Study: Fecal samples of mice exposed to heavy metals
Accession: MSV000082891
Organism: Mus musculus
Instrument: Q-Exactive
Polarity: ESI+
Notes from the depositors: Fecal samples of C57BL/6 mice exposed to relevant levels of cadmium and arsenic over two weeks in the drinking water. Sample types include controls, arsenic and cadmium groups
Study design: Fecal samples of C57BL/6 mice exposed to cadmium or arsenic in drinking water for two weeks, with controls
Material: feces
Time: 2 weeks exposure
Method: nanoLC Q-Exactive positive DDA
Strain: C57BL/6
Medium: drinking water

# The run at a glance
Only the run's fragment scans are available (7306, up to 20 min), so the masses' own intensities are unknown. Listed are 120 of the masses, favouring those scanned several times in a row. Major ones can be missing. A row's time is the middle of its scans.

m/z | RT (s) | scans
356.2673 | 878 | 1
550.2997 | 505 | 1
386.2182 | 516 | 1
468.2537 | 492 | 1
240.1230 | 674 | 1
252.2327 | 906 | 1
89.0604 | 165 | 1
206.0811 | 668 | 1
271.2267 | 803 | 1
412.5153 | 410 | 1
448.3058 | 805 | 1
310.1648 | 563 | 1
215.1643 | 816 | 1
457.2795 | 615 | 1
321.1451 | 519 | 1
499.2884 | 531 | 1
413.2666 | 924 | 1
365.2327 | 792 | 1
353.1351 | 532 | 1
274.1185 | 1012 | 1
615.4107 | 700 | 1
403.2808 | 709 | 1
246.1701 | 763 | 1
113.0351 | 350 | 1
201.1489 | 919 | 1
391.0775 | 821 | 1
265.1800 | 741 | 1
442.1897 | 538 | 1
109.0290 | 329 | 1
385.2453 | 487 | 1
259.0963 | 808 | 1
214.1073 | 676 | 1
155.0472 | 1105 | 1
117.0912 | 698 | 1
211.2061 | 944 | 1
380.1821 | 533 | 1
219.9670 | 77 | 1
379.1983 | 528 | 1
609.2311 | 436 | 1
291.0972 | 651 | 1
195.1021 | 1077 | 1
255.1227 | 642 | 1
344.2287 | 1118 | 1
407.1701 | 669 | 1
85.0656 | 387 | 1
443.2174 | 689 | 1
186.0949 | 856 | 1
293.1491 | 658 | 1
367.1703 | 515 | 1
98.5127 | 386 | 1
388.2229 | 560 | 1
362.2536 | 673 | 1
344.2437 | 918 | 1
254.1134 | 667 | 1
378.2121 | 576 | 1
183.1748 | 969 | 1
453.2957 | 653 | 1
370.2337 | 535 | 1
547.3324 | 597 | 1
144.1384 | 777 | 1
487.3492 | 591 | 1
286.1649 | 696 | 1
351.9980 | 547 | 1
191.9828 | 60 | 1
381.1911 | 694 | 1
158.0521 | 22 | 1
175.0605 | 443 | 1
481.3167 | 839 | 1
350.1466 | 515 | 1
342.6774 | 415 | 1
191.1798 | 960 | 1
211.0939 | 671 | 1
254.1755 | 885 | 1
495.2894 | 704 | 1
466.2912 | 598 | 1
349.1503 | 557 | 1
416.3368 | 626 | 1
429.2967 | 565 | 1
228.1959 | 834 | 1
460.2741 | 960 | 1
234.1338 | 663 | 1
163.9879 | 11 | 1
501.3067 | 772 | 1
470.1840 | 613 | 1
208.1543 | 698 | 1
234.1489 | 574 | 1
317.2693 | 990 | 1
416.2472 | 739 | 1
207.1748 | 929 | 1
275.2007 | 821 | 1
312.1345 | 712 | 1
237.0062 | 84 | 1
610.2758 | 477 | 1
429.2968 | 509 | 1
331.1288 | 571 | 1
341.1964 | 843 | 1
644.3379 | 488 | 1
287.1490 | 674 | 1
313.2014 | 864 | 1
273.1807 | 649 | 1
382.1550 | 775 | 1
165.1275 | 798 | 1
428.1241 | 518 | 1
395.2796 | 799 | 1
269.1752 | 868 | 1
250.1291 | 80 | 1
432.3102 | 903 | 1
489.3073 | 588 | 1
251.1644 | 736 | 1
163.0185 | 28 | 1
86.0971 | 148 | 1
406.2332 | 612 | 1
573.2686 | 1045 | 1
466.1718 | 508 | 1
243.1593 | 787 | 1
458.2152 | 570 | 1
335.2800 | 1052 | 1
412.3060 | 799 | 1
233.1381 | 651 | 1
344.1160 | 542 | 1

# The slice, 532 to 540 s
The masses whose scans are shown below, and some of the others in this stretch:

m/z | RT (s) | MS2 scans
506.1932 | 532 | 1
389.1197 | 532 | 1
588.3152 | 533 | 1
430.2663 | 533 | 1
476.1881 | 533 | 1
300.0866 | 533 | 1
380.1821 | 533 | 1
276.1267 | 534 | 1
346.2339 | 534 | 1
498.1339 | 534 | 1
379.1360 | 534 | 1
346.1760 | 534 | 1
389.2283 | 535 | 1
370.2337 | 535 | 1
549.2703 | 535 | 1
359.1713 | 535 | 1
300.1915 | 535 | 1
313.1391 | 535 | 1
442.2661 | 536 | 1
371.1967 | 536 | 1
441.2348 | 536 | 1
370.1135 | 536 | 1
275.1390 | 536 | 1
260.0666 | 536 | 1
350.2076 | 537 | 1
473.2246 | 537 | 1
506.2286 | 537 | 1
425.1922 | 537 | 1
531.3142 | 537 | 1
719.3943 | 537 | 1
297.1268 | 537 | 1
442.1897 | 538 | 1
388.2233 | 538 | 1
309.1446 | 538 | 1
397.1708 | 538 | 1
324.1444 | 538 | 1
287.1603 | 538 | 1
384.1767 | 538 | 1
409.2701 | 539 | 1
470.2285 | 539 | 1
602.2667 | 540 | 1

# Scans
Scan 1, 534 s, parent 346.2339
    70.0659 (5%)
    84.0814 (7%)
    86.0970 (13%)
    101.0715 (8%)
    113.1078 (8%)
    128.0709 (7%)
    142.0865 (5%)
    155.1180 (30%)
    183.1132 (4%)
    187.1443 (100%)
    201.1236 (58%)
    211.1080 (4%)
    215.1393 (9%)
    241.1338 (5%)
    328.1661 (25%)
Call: Ion C16H32N3O5+, likely [M+H]+ of C16H31N3O5; structure open. (p = 0.97).
Assigned peaks:
- m/z 70.0659 C4H8N+
- m/z 84.0814 C5H10N+
- m/z 86.0970 C5H12N+
- m/z 101.0715 C4H9N2O+
- m/z 113.1078 C6H13N2+
- m/z 128.0709 C6H10NO2+
- m/z 142.0865 C7H12NO2+
- m/z 155.1180 C8H15N2O+
- m/z 183.1132 C9H15N2O2+
- m/z 187.1443 C9H19N2O2+
- m/z 201.1236 C9H17N2O3+
- m/z 215.1393 C10H19N2O3+

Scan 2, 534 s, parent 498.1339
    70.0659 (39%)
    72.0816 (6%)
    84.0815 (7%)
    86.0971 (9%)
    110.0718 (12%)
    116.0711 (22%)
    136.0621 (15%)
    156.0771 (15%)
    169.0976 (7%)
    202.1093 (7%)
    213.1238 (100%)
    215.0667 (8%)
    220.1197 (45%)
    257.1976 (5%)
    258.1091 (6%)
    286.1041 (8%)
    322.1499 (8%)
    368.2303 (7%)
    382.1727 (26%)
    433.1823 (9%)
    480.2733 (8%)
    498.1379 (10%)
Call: By mass alone: 156.0771 C6H10N3O2+, 116.0711 C5H10NO2+, 86.0971 C5H12N+, 84.0815 C5H10N+, 72.0816 C4H10N+, 70.0659 C4H8N+. Commonly read as 70.0659 (proline immonium), though other structures fit. No confident formula. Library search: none.

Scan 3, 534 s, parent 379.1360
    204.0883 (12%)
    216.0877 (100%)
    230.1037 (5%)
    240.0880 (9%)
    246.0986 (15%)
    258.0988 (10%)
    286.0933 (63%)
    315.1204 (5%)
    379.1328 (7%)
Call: Ion C15H19N6O6+, likely [M+H]+ of C15H18N6O6; structure open. (p = 0.91).
Possible structures for C15H18N6O6 [M+H]+ (probability):
- COC(=O)NC(C(=O)O)C(O)Cc1c(C)nc2n(C)c3nc[nH]c3c(=O)n12 (in silico) (22%)
- not listed (78%)
Assigned peaks:
- m/z 286.0933 C13H12N5O3+ (C2H7NO3 lost)
- m/z 315.1204 C14H15N6O3+ (CH2O2 + H2O lost)

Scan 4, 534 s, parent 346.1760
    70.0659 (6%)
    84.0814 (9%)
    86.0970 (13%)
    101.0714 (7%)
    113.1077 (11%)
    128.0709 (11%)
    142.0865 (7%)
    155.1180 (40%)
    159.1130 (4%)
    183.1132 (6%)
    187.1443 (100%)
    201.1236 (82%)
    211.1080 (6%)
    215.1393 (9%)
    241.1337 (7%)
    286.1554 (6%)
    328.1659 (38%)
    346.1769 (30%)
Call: Ion C18H24N3O4+, likely [M+H]+ of C18H23N3O4; structure open. (p = 0.86).
Possible structures for C18H23N3O4 [M+H]+ (probability):
- CC(=O)NC(CCCCNCC(=O)c1c[nH]c2ccccc12)C(=O)O (in silico) (13%)
- not listed (87%)
Assigned peaks:
- m/z 70.0659 C4H8N+
- m/z 84.0814 C5H10N+
- m/z 86.0970 C5H12N+
- m/z 101.0714 C4H9N2O+
- m/z 113.1077 C6H13N2+
- m/z 128.0709 C6H10NO2+
- m/z 142.0865 C7H12NO2+
- m/z 155.1180 C8H15N2O+
- m/z 159.1130 C7H15N2O2+
- m/z 183.1132 C9H15N2O2+
- m/z 187.1443 C9H19N2O2+
- m/z 201.1236 C9H17N2O3+
- m/z 211.1080 C10H15N2O3+
- m/z 215.1393 C10H19N2O3+
- m/z 241.1337 C15H17N2O+
- m/z 286.1554 C16H20N3O2+ (C2H4O2 lost)
- m/z 328.1659 C18H22N3O3+ (H2O lost)
- m/z 346.1769 C18H24N3O4+ (precursor)

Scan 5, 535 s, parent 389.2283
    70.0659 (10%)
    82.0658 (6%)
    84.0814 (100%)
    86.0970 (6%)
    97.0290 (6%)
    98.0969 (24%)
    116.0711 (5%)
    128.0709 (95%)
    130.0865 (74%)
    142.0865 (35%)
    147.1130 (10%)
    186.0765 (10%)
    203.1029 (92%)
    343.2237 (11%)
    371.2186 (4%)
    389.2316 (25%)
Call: Ion C18H33N2O7+, likely [M+H]+ of C18H32N2O7; structure open. (p = 0.95).
Assigned peaks:
- m/z 70.0659 C4H8N+
- m/z 82.0658 C5H8N+
- m/z 84.0814 C5H10N+
- m/z 86.0970 C5H12N+
- m/z 97.0290 C5H5O2+
- m/z 98.0969 C6H12N+
- m/z 116.0711 C5H10NO2+
- m/z 128.0709 C6H10NO2+
- m/z 130.0865 C6H12NO2+
- m/z 142.0865 C7H12NO2+
- m/z 147.1130 C6H15N2O2+
- m/z 186.0765 C8H12NO4+
- m/z 203.1029 C8H15N2O4+
- m/z 343.2237 C17H31N2O5+ (CH2O2 lost)
- m/z 371.2186 C18H31N2O6+ (H2O lost)
- m/z 389.2316 C18H33N2O7+ (precursor)

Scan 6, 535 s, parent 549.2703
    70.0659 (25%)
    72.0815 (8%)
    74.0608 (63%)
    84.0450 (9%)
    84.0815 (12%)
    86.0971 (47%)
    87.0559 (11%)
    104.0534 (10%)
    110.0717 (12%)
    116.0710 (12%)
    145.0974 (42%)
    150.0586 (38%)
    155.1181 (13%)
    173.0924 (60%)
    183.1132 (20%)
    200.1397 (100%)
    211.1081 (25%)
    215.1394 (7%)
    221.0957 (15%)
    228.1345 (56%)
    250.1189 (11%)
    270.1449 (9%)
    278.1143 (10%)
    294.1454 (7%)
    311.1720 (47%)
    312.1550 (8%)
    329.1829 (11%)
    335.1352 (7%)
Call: Best ion formula, uncertain: C30H37N4O6+. Another ion of the same compound would help confirm this. (p = 0.70).
Assigned peaks:
- m/z 70.0659 C4H8N+
- m/z 72.0815 C4H10N+
- m/z 74.0608 C3H8NO+
- m/z 84.0450 C4H6NO+
- m/z 84.0815 C5H10N+
- m/z 86.0971 C5H12N+
- m/z 87.0559 C3H7N2O+
- m/z 110.0717 C5H8N3+
- m/z 116.0710 C5H10NO2+
- m/z 145.0974 C6H13N2O2+
- m/z 155.1181 C8H15N2O+
- m/z 173.0924 C7H13N2O3+
- m/z 183.1132 C9H15N2O2+
- m/z 200.1397 C9H18N3O2+
- m/z 211.1081 C10H15N2O3+
- m/z 215.1394 C10H19N2O3+
- m/z 221.0957 C14H11N3+•
- m/z 228.1345 C10H18N3O3+
- m/z 250.1189 C12H16N3O3+
- m/z 270.1449 C12H20N3O4+
- m/z 278.1143 C13H16N3O4+
- m/z 294.1454 C14H20N3O4+
- m/z 311.1720 C14H23N4O4+
- m/z 312.1550 C14H22N3O5+
- m/z 329.1829 C14H25N4O5+
- m/z 335.1352 C15H19N4O5+

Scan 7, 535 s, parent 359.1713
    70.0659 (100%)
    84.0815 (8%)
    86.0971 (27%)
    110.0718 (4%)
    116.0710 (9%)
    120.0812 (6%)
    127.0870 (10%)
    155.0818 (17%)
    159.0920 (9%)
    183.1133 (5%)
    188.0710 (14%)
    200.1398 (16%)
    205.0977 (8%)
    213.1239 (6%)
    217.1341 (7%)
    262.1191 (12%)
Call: [M+H]+ of C18H22N4O4; probably O=C(CNC(=O)C1CCCN1)NC(Cc1c[nH]c2ccccc12)C(=O)O or a near isomer. (p = 0.75).
Assigned peaks:
- m/z 70.0659 C4H8N+
- m/z 84.0815 C5H10N+
- m/z 86.0971 C5H12N+
- m/z 110.0718 C5H8N3+
- m/z 116.0710 C5H10NO2+
- m/z 120.0812 C8H10N+
- m/z 127.0870 C6H11N2O+
- m/z 155.0818 C7H11N2O2+
- m/z 159.0920 C10H11N2+
- m/z 183.1133 C9H15N2O2+
- m/z 188.0710 C11H10NO2+
- m/z 200.1398 C9H18N3O2+
- m/z 205.0977 C11H13N2O2+
- m/z 213.1239 C10H17N2O3+
- m/z 217.1341 C13H17N2O+
- m/z 262.1191 C13H16N3O3+ (C5H7NO lost)

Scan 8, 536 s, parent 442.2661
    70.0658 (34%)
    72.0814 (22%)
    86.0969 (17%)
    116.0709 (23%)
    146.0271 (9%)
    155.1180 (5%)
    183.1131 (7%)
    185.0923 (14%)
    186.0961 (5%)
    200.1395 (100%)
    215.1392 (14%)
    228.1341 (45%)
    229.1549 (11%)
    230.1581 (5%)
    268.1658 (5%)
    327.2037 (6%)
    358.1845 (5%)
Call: Ion C20H36N5O6+, likely [M+H]+ of C20H35N5O6; structure open. (p = 0.98).
Assigned peaks:
- m/z 70.0658 C4H8N+
- m/z 72.0814 C4H10N+
- m/z 86.0969 C5H12N+
- m/z 116.0709 C5H10NO2+
- m/z 155.1180 C8H15N2O+
- m/z 183.1131 C9H15N2O2+
- m/z 185.0923 C8H13N2O3+
- m/z 200.1395 C9H18N3O2+
- m/z 215.1392 C10H19N2O3+
- m/z 228.1341 C10H18N3O3+
- m/z 229.1549 C11H21N2O3+
- m/z 268.1658 C13H22N3O3+
- m/z 327.2037 C15H27N4O4+

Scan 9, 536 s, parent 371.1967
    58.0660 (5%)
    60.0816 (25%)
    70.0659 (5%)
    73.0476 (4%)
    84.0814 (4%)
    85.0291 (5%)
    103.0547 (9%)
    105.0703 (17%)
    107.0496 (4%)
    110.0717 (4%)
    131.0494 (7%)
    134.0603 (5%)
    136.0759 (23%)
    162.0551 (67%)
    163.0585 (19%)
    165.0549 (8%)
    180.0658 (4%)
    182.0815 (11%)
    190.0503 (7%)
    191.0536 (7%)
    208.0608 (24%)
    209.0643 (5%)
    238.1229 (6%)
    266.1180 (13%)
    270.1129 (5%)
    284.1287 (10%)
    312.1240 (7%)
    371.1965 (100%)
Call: Ion C21H27N2O4+, likely [M]+ of C21H27N2O4; structure open. (p = 0.83).
Possible structures for C21H27N2O4 [M]+ (probability):
- C[N+](C)(C)C(Cc1ccccc1)C(=O)NC(Cc1ccc(O)cc1)C(=O)O (in silico) (21%)
- not listed (79%)
Assigned peaks:
- m/z 58.0660 C3H8N+
- m/z 60.0816 C3H10N+
- m/z 70.0659 C4H8N+
- m/z 84.0814 C5H10N+
- m/z 85.0291 C4H5O2+
- m/z 103.0547 C8H7+
- m/z 105.0703 C8H9+
- m/z 107.0496 C7H7O+
- m/z 131.0494 C9H7O+
- m/z 134.0603 C8H8NO+
- m/z 136.0759 C8H10NO+
- m/z 162.0551 C9H8NO2+
- m/z 165.0549 C9H9O3+
- m/z 180.0658 C9H10NO3+
- m/z 182.0815 C9H12NO3+
- m/z 190.0503 C10H8NO3+
- m/z 208.0608 C10H10NO4+
- m/z 238.1229 C16H16NO+
- m/z 266.1180 C17H16NO2+
- m/z 270.1129 C16H16NO3+
- m/z 284.1287 C17H18NO3+ (C4H9NO lost)
- m/z 312.1240 C18H18NO4+ (C3H9N lost)
- m/z 371.1965 C21H27N2O4+ (precursor)

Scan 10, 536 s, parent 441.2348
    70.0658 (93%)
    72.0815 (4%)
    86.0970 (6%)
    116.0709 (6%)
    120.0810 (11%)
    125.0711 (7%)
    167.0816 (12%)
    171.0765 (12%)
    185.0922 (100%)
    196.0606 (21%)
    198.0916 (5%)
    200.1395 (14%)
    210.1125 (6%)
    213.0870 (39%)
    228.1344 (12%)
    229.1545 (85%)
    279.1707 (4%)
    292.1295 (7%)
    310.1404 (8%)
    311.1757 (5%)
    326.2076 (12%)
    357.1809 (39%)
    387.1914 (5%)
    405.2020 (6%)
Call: Ion C20H33N4O7+, likely [M+H]+ of C20H32N4O7; structure open. (p = 1.00).
Assigned peaks:
- m/z 70.0658 C4H8N+
- m/z 72.0815 C4H10N+
- m/z 86.0970 C5H12N+
- m/z 116.0709 C5H10NO2+
- m/z 120.0810 C8H10N+
- m/z 125.0711 C6H9N2O+
- m/z 167.0816 C8H11N2O2+
- m/z 171.0765 C7H11N2O3+
- m/z 185.0922 C8H13N2O3+
- m/z 196.0606 C9H10NO4+
- m/z 198.0916 C13H12NO+
- m/z 200.1395 C9H18N3O2+
- m/z 210.1125 C11H16NO3+
- m/z 213.0870 C9H13N2O4+
- m/z 228.1344 C10H18N3O3+
- m/z 229.1545 C11H21N2O3+
- m/z 279.1707 C15H23N2O3+
- m/z 292.1295 C14H18N3O4+
- m/z 310.1404 C14H20N3O5+
- m/z 311.1757 C19H23N2O2+
- m/z 326.2076 C16H28N3O4+
- m/z 387.1914 C16H27N4O7+ (C4H6 lost)

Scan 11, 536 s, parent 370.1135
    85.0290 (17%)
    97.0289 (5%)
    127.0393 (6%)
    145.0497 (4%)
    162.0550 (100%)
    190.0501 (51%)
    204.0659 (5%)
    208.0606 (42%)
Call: Ion C16H20NO9+, likely [M+H]+ of C16H19NO9; structure open. (p = 0.99).
Possible structures for C16H19NO9 [M+H]+ (probability):
- 7-hydroxy-2-oxindole-3-acetic acid beta-glucoside, O=C(O)CC1C(=O)Nc2c(OC3OC(CO)C(O)C(O)C3O)cccc21 (15%)
- not listed (85%)
Assigned peaks:
- m/z 85.0290 C4H5O2+
- m/z 97.0289 C5H5O2+
- m/z 127.0393 C6H7O3+
- m/z 145.0497 C6H9O4+
- m/z 162.0550 C9H8NO2+
- m/z 190.0501 C10H8NO3+
- m/z 204.0659 C11H10NO3+
- m/z 208.0606 C10H10NO4+

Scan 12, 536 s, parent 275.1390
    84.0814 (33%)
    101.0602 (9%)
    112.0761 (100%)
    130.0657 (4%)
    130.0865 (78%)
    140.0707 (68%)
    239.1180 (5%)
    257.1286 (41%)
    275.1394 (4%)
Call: Ion C15H19N2O3+, likely [M+H]+ of C15H18N2O3; structure open. (p = 0.96).
Possible structures for C15H18N2O3 [M+H]+ (probability):
- O=C(O)CCCCNCC(=O)c1c[nH]c2ccccc12 (in silico) (10%)
- not listed (90%)
Assigned peaks:
- m/z 84.0814 C5H10N+
- m/z 101.0602 C5H9O2+
- m/z 112.0761 C6H10NO+
- m/z 130.0657 C9H8N+
- m/z 130.0865 C6H12NO2+
- m/z 140.0707 C7H10NO2+
- m/z 239.1180 C15H15N2O+ (2 H2O lost)
- m/z 257.1286 C15H17N2O2+ (H2O lost)
- m/z 275.1394 C15H19N2O3+ (precursor)

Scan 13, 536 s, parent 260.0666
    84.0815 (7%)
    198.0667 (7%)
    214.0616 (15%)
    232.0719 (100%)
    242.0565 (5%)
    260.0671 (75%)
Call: Ion C12H10N3O4+, likely [M+H]+ of C12H9N3O4; structure open. (p = 0.86).
Assigned peaks:
- m/z 198.0667 C11H8N3O+ (CH2O3 lost)
- m/z 214.0616 C11H8N3O2+ (CH2O2 lost)
- m/z 232.0719 C11H10N3O3+ (CO lost)
- m/z 242.0565 C12H8N3O3+ (H2O lost)
- m/z 260.0671 C12H10N3O4+ (precursor)

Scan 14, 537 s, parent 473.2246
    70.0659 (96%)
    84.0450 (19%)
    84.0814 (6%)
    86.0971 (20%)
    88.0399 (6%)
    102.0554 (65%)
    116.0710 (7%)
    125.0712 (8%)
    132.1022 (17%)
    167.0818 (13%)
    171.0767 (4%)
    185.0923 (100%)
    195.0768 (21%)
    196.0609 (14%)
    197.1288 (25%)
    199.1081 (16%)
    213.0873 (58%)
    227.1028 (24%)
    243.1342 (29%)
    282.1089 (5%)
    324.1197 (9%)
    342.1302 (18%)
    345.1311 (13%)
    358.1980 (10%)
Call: Ion C20H33N4O9+, likely [M+H]+ of C20H32N4O9; structure open. (p = 1.00).
Assigned peaks:
- m/z 70.0659 C4H8N+
- m/z 84.0450 C4H6NO+
- m/z 84.0814 C5H10N+
- m/z 86.0971 C5H12N+
- m/z 88.0399 C3H6NO2+
- m/z 102.0554 C4H8NO2+
- m/z 116.0710 C5H10NO2+
- m/z 125.0712 C6H9N2O+
- m/z 132.1022 C6H14NO2+
- m/z 167.0818 C8H11N2O2+
- m/z 171.0767 C7H11N2O3+
- m/z 185.0923 C8H13N2O3+
- m/z 195.0768 C9H11N2O3+
- m/z 196.0609 C9H10NO4+
- m/z 197.1288 C10H17N2O2+
- m/z 199.1081 C9H15N2O3+
- m/z 213.0873 C9H13N2O4+
- m/z 227.1028 C10H15N2O4+
- m/z 243.1342 C11H19N2O4+
- m/z 282.1089 C12H16N3O5+
- m/z 324.1197 C14H18N3O6+
- m/z 342.1302 C14H20N3O7+
- m/z 345.1311 C14H21N2O8+
- m/z 358.1980 C16H28N3O6+

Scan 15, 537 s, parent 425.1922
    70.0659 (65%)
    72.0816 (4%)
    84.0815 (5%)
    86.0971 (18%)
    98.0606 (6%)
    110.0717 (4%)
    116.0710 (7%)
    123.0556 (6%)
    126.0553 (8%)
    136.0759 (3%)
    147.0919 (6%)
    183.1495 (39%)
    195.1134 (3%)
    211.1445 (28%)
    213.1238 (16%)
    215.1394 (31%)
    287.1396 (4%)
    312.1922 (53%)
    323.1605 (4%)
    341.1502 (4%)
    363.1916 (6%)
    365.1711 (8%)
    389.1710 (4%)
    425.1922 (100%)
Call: Ion C20H29N2O8+, likely [M+H]+ of C20H28N2O8; structure open. This scan alone may not settle the call. (p = 0.75).
Assigned peaks:
- m/z 70.0659 C4H8N+
- m/z 72.0816 C4H10N+
- m/z 84.0815 C5H10N+
- m/z 86.0971 C5H12N+
- m/z 98.0606 C5H8NO+
- m/z 116.0710 C5H10NO2+
- m/z 123.0556 C6H7N2O+
- m/z 126.0553 C6H8NO2+
- m/z 136.0759 C8H10NO+
- m/z 147.0919 C9H11N2+
- m/z 183.1495 C10H19N2O+
- m/z 195.1134 C10H15N2O2+
- m/z 211.1445 C11H19N2O2+
- m/z 213.1238 C10H17N2O3+
- m/z 215.1394 C10H19N2O3+
- m/z 287.1396 C16H19N2O3+
- m/z 323.1605 C16H23N2O5+
- m/z 341.1502 C19H21N2O4+
- m/z 363.1916 C19H27N2O5+ (CH2O3 lost)
- m/z 365.1711 C18H25N2O6+ (C2H4O2 lost)
- m/z 389.1710 C20H25N2O6+ (2 H2O lost)
- m/z 425.1922 C20H29N2O8+ (precursor)

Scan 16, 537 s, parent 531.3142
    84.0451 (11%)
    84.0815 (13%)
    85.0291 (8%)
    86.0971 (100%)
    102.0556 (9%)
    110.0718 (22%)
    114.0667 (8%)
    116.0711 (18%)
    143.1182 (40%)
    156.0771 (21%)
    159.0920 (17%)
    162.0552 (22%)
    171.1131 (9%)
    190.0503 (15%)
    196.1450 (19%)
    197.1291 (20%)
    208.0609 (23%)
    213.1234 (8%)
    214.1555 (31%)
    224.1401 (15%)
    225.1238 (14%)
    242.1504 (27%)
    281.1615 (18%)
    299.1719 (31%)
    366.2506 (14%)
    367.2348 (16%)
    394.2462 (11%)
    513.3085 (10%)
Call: Best ion formula, uncertain: C23H43N6O8+. Another ion of the same compound would help confirm this. (p = 0.65).
Assigned peaks:
- m/z 84.0451 C4H6NO+
- m/z 84.0815 C5H10N+
- m/z 85.0291 C4H5O2+
- m/z 86.0971 C5H12N+
- m/z 102.0556 C4H8NO2+
- m/z 110.0718 C5H8N3+
- m/z 114.0667 C4H8N3O+
- m/z 116.0711 C5H10NO2+
- m/z 143.1182 C7H15N2O+
- m/z 156.0771 C6H10N3O2+
- m/z 159.0920 C10H11N2+
- m/z 162.0552 C9H8NO2+
- m/z 171.1131 C8H15N2O2+
- m/z 190.0503 C10H8NO3+
- m/z 196.1450 C10H18N3O+
- m/z 197.1291 C10H17N2O2+
- m/z 208.0609 C10H10NO4+
- m/z 213.1234 C10H17N2O3+
- m/z 214.1555 C10H20N3O2+
- m/z 224.1401 C11H18N3O2+
- m/z 225.1238 C11H17N2O3+
- m/z 242.1504 C11H20N3O3+
- m/z 513.3085 C23H41N6O7+ (H2O lost)

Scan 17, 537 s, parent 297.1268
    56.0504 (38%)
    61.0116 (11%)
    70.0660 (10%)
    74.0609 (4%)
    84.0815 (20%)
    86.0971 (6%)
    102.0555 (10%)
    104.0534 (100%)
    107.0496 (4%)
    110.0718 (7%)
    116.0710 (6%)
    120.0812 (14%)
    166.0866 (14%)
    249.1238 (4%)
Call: Formula C14H20N2O3S, ion [M+H]+. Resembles H-Met-Phe-OH (OC(=O)C(Cc1ccccc1)NC(=O)C(N)CCSC) but not peak for peak; possibly an isomer.
Assigned peaks:
- m/z 56.0504 C3H6N+
- m/z 61.0116 C2H5S+
- m/z 70.0660 C4H8N+
- m/z 74.0609 C3H8NO+
- m/z 84.0815 C5H10N+
- m/z 86.0971 C5H12N+
- m/z 104.0534 C4H10NS+
- m/z 116.0710 C5H10NO2+
- m/z 120.0812 C8H10N+
- m/z 166.0866 C9H12NO2+
- m/z 249.1238 C13H17N2O3+ (CH4S lost)

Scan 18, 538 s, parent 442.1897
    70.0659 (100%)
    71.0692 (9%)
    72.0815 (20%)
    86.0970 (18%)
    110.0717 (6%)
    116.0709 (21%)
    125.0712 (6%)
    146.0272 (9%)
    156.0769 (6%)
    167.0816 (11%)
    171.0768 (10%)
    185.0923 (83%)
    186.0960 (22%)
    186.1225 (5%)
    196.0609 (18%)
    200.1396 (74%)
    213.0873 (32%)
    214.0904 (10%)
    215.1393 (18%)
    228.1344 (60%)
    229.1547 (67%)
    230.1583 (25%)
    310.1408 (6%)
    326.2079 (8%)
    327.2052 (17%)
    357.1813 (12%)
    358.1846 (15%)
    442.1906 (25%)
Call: By mass alone: 171.0768 C7H11N2O3+, 156.0769 C6H10N3O2+, 116.0709 C5H10NO2+, 86.0970 C5H12N+, 72.0815 C4H10N+, 70.0659 C4H8N+. Commonly read as 86.0970 (leucine or isoleucine immonium), 70.0659 (proline immonium), though other structures fit. No confident formula. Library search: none.

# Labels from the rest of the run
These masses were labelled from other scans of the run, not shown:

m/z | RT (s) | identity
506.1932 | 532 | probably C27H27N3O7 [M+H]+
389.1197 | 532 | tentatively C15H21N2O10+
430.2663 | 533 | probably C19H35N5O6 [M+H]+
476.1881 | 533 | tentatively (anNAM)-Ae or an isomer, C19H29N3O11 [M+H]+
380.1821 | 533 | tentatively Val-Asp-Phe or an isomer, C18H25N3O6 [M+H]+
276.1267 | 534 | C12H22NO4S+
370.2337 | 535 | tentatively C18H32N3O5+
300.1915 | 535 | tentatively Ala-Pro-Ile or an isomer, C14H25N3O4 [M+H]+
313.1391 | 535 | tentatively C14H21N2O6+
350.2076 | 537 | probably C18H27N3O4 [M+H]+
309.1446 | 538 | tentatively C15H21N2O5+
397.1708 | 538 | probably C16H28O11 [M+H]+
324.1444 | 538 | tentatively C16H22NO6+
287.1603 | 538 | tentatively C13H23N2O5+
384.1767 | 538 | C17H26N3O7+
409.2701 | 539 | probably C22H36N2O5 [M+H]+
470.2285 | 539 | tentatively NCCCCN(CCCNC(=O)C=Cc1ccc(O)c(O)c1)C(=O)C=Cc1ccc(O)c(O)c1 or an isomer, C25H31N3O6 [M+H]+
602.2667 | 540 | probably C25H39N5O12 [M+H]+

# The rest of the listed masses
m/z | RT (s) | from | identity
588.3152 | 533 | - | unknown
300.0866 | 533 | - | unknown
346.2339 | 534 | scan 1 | probably C16H31N3O5 [M+H]+
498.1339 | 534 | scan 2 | unknown
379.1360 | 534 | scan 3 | probably C15H18N6O6 [M+H]+
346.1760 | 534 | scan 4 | probably C18H23N3O4 [M+H]+
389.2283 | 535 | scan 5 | probably C18H32N2O7 [M+H]+
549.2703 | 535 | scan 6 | tentatively C30H37N4O6+
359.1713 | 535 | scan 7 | likely O=C(CNC(=O)C1CCCN1)NC(Cc1c[nH]c2ccccc12)C(=O)O or an isomer, C18H22N4O4 [M+H]+
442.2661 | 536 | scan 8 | probably C20H35N5O6 [M+H]+
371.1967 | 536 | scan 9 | probably C21H27N2O4 [M]+
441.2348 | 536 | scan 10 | probably C20H32N4O7 [M+H]+
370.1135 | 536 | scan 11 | probably C16H19NO9 [M+H]+
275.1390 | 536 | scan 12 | probably C15H18N2O3 [M+H]+
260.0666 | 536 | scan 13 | probably C12H9N3O4 [M+H]+
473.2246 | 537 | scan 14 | probably C20H32N4O9 [M+H]+
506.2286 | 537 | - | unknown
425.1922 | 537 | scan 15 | probably C20H28N2O8 [M+H]+
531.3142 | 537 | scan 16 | tentatively C23H43N6O8+
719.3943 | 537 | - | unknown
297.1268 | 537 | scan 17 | tentatively H-Met-Phe-OH or an isomer, C14H20N2O3S [M+H]+
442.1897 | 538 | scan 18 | unknown
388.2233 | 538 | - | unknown